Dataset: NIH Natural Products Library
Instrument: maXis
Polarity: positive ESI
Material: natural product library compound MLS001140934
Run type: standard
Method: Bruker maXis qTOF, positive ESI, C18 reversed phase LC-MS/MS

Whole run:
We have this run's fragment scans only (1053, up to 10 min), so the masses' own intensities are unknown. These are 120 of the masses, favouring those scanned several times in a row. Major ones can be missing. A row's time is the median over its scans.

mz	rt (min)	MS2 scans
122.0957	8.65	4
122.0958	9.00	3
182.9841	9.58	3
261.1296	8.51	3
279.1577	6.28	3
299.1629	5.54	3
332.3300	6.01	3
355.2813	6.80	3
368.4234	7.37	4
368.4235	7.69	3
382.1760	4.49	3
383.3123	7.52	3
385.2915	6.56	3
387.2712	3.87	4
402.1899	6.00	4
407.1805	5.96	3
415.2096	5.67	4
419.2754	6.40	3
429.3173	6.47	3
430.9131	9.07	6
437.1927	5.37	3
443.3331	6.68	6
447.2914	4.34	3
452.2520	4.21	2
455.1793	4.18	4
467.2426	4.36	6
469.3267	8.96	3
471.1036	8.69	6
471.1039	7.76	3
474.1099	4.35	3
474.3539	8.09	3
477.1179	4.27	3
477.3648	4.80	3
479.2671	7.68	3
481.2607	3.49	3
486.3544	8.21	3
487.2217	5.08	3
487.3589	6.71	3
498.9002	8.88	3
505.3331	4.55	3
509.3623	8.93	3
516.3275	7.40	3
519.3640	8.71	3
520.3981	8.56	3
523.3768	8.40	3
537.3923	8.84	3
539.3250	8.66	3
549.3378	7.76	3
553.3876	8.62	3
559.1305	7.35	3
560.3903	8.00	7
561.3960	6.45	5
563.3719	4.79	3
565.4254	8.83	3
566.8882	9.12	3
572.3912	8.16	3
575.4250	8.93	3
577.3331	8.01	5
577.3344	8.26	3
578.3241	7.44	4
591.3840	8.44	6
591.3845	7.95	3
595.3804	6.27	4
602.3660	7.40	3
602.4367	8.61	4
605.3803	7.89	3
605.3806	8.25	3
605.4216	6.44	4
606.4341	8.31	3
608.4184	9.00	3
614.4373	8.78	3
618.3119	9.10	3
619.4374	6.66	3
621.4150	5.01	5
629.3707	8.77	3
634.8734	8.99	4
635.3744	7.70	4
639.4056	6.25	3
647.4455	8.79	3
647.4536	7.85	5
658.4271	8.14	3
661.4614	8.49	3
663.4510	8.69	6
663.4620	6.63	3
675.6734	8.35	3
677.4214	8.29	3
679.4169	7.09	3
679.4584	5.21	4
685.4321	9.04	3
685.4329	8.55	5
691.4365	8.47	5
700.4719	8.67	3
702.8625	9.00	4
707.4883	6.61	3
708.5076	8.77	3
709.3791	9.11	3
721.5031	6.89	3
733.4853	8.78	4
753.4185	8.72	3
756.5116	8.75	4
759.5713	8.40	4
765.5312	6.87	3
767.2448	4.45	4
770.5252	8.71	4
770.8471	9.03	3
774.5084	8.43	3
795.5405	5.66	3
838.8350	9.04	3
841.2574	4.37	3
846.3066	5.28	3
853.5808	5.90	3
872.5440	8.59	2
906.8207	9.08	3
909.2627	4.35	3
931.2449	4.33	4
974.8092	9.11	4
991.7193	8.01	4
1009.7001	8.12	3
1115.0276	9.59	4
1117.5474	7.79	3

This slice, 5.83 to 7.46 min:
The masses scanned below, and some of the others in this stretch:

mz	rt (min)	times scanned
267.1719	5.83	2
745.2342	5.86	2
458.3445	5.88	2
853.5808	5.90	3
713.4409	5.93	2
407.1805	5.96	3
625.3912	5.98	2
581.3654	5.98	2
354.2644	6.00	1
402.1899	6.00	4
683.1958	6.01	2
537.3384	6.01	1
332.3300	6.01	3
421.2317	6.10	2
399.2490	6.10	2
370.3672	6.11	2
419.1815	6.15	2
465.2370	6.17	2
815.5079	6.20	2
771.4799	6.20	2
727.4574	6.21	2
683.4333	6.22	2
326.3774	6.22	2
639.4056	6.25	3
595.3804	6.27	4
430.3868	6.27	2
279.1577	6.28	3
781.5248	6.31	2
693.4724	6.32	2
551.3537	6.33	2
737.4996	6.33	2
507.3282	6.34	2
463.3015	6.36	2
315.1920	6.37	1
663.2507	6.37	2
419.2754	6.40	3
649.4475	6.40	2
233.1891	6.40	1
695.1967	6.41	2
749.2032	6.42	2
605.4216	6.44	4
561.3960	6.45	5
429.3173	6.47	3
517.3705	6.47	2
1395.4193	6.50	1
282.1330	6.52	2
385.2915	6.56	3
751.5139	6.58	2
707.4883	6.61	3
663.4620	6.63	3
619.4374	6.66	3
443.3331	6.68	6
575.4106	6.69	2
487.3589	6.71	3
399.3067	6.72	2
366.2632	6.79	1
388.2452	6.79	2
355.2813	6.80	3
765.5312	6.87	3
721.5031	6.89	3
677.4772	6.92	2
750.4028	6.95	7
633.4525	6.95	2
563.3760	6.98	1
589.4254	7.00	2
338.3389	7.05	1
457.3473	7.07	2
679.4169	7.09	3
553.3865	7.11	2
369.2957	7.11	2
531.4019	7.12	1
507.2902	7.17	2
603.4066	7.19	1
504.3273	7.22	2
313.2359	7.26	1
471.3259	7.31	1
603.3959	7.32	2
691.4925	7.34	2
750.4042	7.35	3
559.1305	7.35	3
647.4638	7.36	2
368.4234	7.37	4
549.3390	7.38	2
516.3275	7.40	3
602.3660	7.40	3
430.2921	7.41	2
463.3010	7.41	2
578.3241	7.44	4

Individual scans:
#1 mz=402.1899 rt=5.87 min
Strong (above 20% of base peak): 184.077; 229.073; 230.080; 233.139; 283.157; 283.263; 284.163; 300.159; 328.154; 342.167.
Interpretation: Tentative formulas, best first: C22H28NO6+, score 0.39.

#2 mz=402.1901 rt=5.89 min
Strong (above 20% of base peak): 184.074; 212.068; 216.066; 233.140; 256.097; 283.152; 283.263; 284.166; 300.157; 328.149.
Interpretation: Tentative formulas, best first: C22H28NO6+, score 0.57. Assuming C22H28NO6+: assigned product ions: 284.166 C18H22NO2+, 283.152 C15H23O5+, 256.097 C15H14NO3+, 233.140 C11H21O5+, 216.066 C12H10NO3+.

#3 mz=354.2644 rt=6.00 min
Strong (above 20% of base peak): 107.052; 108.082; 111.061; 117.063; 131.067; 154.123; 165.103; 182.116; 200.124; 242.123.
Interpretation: Best ion formula, uncertain: C20H36NO4+. Much of the strong signal is not assigned to this ion.

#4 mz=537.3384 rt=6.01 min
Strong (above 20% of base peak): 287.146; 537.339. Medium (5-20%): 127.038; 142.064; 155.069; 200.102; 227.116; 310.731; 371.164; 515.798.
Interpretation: [M+Na]+ of C28H50O8; best candidate, uncertain: CC(C)(C)CC(C)(C)c1ccc(OCCOCCOCCOCCOCCOCCOCCO)cc1.

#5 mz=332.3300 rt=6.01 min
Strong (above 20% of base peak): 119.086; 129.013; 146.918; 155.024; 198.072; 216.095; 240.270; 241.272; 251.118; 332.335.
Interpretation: [M]+ of C23H42N; a weak lead is Benzyl-dimethyl-tetradecylammonium, CCCCCCCCCCCCCC[N+](C)(C)Cc1ccccc1 or something close to it. Much of the strong signal is not assigned to this ion.

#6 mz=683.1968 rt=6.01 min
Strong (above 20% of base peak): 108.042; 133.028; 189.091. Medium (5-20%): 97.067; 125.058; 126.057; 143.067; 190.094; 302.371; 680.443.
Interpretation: By mass alone: 126.057 C6H8NO2+. Tentative formulas, best first: C38H32N2NaO9+, score 0.23.

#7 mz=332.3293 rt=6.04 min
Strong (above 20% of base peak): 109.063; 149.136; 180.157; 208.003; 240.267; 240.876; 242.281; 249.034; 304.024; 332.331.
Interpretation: [M]+ of C23H42N; a weak lead is Benzyl-dimethyl-tetradecylammonium, CCCCCCCCCCCCCC[N+](C)(C)Cc1ccccc1 or something close to it. Much of the strong signal is not assigned to this ion.

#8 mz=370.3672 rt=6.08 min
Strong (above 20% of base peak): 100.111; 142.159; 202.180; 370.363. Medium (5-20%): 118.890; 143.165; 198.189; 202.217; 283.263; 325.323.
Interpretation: Best ion formula, uncertain: C23H48NO2+.
Annotated peaks:
100.111 = C6H14N+
142.159 = C9H20N+
202.180 = C11H24NO2+
202.217 = C12H28NO+
283.263 = C18H35O2+ loss of C5H13N

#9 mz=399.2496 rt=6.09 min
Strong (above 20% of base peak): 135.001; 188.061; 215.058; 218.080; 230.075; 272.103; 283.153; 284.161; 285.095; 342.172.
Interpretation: Best ion formula, uncertain: C18H40O7P+. This ion alone may not settle the call. Much of the strong signal is not assigned to this ion.

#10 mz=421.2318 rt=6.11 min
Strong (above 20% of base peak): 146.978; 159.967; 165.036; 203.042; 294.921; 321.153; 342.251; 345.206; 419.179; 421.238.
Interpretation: Ion formula C18H39NaO7P+; adduct and structure open. A better scan would help confirm this.

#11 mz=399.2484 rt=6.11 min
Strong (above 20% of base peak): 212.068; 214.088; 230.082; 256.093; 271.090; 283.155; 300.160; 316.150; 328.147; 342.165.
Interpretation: Best ion formula, uncertain: C18H40O7P+. This ion alone may not settle the call. Much of the strong signal is not assigned to this ion.

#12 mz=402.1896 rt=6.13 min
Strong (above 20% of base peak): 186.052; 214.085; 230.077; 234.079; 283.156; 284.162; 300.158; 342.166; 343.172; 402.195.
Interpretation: Unassigned.

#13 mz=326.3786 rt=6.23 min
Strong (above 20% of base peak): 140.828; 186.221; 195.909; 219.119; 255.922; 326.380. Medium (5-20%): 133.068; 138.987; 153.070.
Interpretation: Best ion formula, uncertain: C22H48N+.

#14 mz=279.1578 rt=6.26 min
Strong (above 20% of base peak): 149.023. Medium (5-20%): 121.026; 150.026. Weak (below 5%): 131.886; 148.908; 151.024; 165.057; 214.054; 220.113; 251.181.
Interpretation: Ion C16H23O4+, likely [M+H]+ of C16H22O4; structure open. A better scan would help confirm this.
Structure candidates for C16H22O4 [M+H]+, most likely first:
Dibutyl phthalate, CCCCOC(=O)c1ccccc1C(=O)OCCCC 35%
Diisobutyl phthalate, CC(C)COC(=O)c1ccccc1C(=O)OCC(C)C 5%
none of these 60%
Annotated peaks:
149.023 = C8H5O3+

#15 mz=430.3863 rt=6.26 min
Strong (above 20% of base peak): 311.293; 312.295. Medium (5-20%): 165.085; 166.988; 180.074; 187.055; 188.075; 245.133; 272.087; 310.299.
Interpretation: Best ion formula, uncertain: C25H52NO4+. A better scan would help confirm this.
Annotated peaks:
311.293 = C20H39O2+

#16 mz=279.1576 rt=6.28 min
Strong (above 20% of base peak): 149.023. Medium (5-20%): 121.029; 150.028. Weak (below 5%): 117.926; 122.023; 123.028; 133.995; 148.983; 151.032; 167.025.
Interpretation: Ion C16H23O4+, likely [M+H]+ of C16H22O4; structure open.
Structure candidates for C16H22O4 [M+H]+, most likely first:
Dibutyl phthalate, CCCCOC(=O)c1ccccc1C(=O)OCCCC 43%
Diisobutyl phthalate, CC(C)COC(=O)c1ccccc1C(=O)OCC(C)C 6%
none of these 51%
Annotated peaks:
121.029 = C7H5O2+
149.023 = C8H5O3+

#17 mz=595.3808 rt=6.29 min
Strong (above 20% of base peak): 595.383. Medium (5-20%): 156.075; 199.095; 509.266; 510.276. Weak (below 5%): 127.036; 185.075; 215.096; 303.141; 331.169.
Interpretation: Best ion formula, uncertain: C31H56NaO9+.

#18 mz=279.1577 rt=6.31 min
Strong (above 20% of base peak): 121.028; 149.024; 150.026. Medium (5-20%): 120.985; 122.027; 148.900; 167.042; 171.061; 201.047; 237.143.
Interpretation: Ion C16H23O4+, likely [M+H]+ of C16H22O4; structure open.
Structure candidates for C16H22O4 [M+H]+, most likely first:
Dibutyl phthalate, CCCCOC(=O)c1ccccc1C(=O)OCCCC 43%
Diisobutyl phthalate, CC(C)COC(=O)c1ccccc1C(=O)OCC(C)C 8%
none of these 49%
Annotated peaks:
121.028 = C7H5O2+
149.024 = C8H5O3+

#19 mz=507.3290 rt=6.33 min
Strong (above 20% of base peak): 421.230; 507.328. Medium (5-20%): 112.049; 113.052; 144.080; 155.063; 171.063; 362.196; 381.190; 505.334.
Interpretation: Best ion formula, uncertain: C29H47O7+. A better scan would help confirm this.

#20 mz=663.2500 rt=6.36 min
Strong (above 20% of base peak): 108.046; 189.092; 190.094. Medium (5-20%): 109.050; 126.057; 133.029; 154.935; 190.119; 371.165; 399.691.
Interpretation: Best ion formula, uncertain: C35H39N2O11+.
Structure candidates for C35H38N2O11 [M+H]+, most likely first:
novclobiocin 101, COC1C(OC(=O)c2ccc(C)[nH]2)C(O)C(Oc2ccc3c(O)c(NC(=O)c4ccc(O)c(CC=C(C)C)c4)c(=O)oc3c2)OC1(C)C 38%
COC1C(OC(=O)c2ccc[nH]2)C(O)C(Oc2ccc3c(O)c(NC(=O)c4ccc(O)c(CC=C(C)C)c4)c(=O)oc3c2C)OC1(C)C 15%
none of these 47%
Annotated peaks:
108.046 = C6H6NO+
126.057 = C6H8NO2+
133.029 = C8H5O2+
189.092 = C12H13O2+

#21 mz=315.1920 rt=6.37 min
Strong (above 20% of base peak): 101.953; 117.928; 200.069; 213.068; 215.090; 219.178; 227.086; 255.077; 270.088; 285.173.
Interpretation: Best ion formula, uncertain: C20H27O3+. A better scan would help confirm this. Much of the strong signal is not assigned to this ion.

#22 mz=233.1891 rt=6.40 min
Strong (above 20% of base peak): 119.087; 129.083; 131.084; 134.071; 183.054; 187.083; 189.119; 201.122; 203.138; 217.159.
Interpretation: Best ion formula, uncertain: C16H25O+. Much of the strong signal is not assigned to this ion.

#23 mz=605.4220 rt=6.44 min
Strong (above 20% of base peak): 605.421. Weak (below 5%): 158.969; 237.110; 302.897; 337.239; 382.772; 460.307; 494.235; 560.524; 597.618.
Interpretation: Best ion formula, uncertain: C30H62NaO10+. This ion alone may not settle the call.

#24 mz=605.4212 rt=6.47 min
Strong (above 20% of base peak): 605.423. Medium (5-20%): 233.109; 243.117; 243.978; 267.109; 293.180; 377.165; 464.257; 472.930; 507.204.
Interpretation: Best ion formula, uncertain: C30H62NaO10+. This ion alone may not settle the call.

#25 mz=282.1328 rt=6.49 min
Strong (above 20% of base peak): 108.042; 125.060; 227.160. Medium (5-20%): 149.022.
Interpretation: Best ion formula, uncertain: C14H20NO5+.
Annotated peaks:
125.060 = C7H9O2+

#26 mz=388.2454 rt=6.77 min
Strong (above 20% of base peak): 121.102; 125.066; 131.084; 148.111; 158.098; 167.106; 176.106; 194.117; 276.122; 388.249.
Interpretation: By mass alone: 121.102 C9H13+.

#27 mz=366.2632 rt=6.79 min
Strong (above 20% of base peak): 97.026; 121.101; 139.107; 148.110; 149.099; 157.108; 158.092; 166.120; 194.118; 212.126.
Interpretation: Best ion formula, uncertain: C21H36NO4+.
Annotated peaks:
121.101 = C9H13+
194.118 = C11H16NO2+
212.126 = C11H18NO3+

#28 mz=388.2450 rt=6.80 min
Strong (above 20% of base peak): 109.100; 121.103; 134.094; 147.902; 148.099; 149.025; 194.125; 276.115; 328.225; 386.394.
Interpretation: Precursor loses C2H4O2 to 328.225. By mass alone: 121.103 C9H13+.

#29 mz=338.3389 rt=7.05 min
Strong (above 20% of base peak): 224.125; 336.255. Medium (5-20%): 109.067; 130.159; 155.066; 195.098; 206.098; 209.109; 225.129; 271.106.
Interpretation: By mass alone: 130.159 C8H20N+.

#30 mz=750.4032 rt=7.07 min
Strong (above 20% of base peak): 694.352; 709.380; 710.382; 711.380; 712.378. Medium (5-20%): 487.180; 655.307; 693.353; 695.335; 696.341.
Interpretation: Tentative formulas, best first: C39H60NO13+, score 0.20.

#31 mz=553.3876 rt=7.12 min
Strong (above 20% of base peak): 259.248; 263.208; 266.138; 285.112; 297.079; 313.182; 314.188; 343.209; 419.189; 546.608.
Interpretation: Best ion formula, uncertain: C33H54NaO5+. This ion alone may not settle the call.

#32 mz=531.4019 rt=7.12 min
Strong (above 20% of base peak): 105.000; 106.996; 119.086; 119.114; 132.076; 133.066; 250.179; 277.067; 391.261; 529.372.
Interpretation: Best ion formula, uncertain: C33H55O5+. A better scan would help confirm this. Much of the strong signal is not assigned to this ion.

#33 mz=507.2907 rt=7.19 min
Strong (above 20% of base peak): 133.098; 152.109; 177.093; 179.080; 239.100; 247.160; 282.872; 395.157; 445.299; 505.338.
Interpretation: By mass alone: 152.109 C9H14NO+.

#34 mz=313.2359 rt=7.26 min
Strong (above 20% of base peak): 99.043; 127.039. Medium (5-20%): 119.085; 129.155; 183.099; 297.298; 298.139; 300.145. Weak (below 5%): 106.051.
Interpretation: Ion C18H33O4+, likely [M+H]+ of C18H32O4; structure open.
Annotated peaks:
99.043 = C5H7O2+
119.085 = C9H11+
127.039 = C6H7O3+

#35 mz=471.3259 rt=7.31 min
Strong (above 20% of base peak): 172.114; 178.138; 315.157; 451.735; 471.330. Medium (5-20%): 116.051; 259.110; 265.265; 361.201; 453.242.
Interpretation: Tentative formulas, best first: C28H43N2O4+, score 0.08.

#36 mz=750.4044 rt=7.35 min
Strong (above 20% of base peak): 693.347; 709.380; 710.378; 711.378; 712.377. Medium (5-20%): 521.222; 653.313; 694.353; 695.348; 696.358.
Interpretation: Tentative formulas, best first: C39H60NO13+, score 0.10.

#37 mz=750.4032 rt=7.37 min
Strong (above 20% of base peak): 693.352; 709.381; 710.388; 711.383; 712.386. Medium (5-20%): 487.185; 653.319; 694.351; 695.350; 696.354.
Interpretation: Tentative formulas, best first: C39H60NO13+, score 0.17; C37H61NNaO13+, score 0.10.

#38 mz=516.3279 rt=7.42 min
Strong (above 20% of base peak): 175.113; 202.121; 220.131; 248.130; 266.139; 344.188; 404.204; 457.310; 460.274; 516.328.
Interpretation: No confident match or formula.

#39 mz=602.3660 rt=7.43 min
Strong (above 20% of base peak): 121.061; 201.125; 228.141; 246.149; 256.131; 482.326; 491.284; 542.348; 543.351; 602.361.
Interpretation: Precursor loses C2H4O2 to 542.348. Tentative formulas, best first: C32H53NNaO8+, score 0.09.

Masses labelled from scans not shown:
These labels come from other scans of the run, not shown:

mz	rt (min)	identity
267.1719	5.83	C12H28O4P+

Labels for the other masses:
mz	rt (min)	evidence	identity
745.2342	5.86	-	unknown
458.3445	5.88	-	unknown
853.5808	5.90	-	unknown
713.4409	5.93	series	likely an ethoxylated polymer, one of a series with steps of C2H4O
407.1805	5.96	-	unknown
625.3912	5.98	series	likely an ethoxylated polymer, one of a series with steps of C2H4O
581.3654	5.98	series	likely an ethoxylated polymer, one of a series with steps of C2H4O
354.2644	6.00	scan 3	tentatively C20H36NO4+ (the spectrum may be mixed)
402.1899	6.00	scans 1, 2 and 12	unknown
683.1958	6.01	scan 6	unknown
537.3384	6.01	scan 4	tentatively CC(C)(C)CC(C)(C)c1ccc(OCCOCCOCCOCCOCCOCCOCCO)cc1, C28H50O8 [M+Na]+, usually a lab contaminant
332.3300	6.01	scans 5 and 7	tentatively Benzyl-dimethyl-tetradecylammonium or an isomer, C23H42N [M]+ (the spectrum may be mixed), usually a lab contaminant
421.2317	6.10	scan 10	probably C18H39NaO7P+
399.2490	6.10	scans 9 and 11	tentatively C18H40O7P+ (the spectrum may be mixed)
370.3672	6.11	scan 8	tentatively C23H48NO2+
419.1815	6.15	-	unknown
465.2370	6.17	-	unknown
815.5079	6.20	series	likely an ethoxylated polymer, one of a series with steps of C2H4O
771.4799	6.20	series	likely an ethoxylated polymer, one of a series with steps of C2H4O
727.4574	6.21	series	likely an ethoxylated polymer, one of a series with steps of C2H4O
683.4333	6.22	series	likely an ethoxylated polymer, one of a series with steps of C2H4O
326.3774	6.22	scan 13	tentatively C22H48N+
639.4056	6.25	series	likely an ethoxylated polymer, one of a series with steps of C2H4O
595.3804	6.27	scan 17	tentatively C31H56NaO9+, in a PEG-type series, so probably a contaminant
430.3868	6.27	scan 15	tentatively C25H52NO4+
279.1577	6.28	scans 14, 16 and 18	probably C16H22O4 [M+H]+
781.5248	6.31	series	likely an ethoxylated polymer, one of a series with steps of C2H4O
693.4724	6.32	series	likely an ethoxylated polymer, one of a series with steps of C2H4O
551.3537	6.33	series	likely an ethoxylated polymer, one of a series with steps of C2H4O
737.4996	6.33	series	likely an ethoxylated polymer, one of a series with steps of C2H4O
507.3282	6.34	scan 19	tentatively C29H47O7+, in a PEG-type series, so probably a contaminant
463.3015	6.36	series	likely an ethoxylated polymer, one of a series with steps of C2H4O
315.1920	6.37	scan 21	tentatively C20H27O3+ (the spectrum may be mixed)
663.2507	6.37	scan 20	tentatively C35H39N2O11+
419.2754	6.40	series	likely an ethoxylated polymer, one of a series with steps of C2H4O
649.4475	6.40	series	likely an ethoxylated polymer, one of a series with steps of C2H4O
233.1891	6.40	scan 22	tentatively C16H25O+ (the spectrum may be mixed)
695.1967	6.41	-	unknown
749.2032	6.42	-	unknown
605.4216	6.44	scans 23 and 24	tentatively C30H62NaO10+, in a PEG-type series, so probably a contaminant
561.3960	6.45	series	likely an ethoxylated polymer, one of a series with steps of C2H4O
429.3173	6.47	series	likely an ethoxylated polymer, one of a series with steps of C2H4O
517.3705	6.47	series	likely an ethoxylated polymer, one of a series with steps of C2H4O
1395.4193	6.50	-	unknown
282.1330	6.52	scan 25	tentatively C14H20NO5+
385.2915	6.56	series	likely an ethoxylated polymer, one of a series with steps of C2H4O
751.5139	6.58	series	likely an ethoxylated polymer, one of a series with steps of C2H4O
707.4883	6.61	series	likely an ethoxylated polymer, one of a series with steps of C2H4O
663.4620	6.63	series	likely an ethoxylated polymer, one of a series with steps of C2H4O
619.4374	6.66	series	likely an ethoxylated polymer, one of a series with steps of C2H4O
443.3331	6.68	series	likely an ethoxylated polymer, one of a series with steps of C2H4O
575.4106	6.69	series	likely an ethoxylated polymer, one of a series with steps of C2H4O
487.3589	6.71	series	likely an ethoxylated polymer, one of a series with steps of C2H4O
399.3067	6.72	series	likely an ethoxylated polymer, one of a series with steps of C2H4O
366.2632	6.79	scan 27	tentatively C21H36NO4+
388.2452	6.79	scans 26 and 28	unknown
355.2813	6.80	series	likely an ethoxylated polymer, one of a series with steps of C2H4O
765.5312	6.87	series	likely an ethoxylated polymer, one of a series with steps of C2H4O
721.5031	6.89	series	likely an ethoxylated polymer, one of a series with steps of C2H4O
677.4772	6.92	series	likely an ethoxylated polymer, one of a series with steps of C2H4O
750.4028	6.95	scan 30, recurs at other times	unknown (perhaps background, or a peak's tail)
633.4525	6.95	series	likely an ethoxylated polymer, one of a series with steps of C2H4O
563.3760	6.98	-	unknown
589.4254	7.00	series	likely an ethoxylated polymer, one of a series with steps of C2H4O
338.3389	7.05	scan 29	unknown
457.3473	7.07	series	likely an ethoxylated polymer, one of a series with steps of C2H4O
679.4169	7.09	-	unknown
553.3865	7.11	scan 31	tentatively C33H54NaO5+
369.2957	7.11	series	likely an ethoxylated polymer, one of a series with steps of C2H4O
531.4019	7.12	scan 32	tentatively C33H55O5+ (the spectrum may be mixed)
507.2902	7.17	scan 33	unknown
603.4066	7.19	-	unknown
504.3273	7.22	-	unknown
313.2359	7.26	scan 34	probably C18H32O4 [M+H]+
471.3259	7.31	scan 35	unknown
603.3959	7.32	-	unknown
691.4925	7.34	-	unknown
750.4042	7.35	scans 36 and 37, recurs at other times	unknown (perhaps background, or a peak's tail)
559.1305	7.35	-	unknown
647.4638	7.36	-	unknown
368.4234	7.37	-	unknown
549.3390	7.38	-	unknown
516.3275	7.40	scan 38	unknown
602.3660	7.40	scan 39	unknown
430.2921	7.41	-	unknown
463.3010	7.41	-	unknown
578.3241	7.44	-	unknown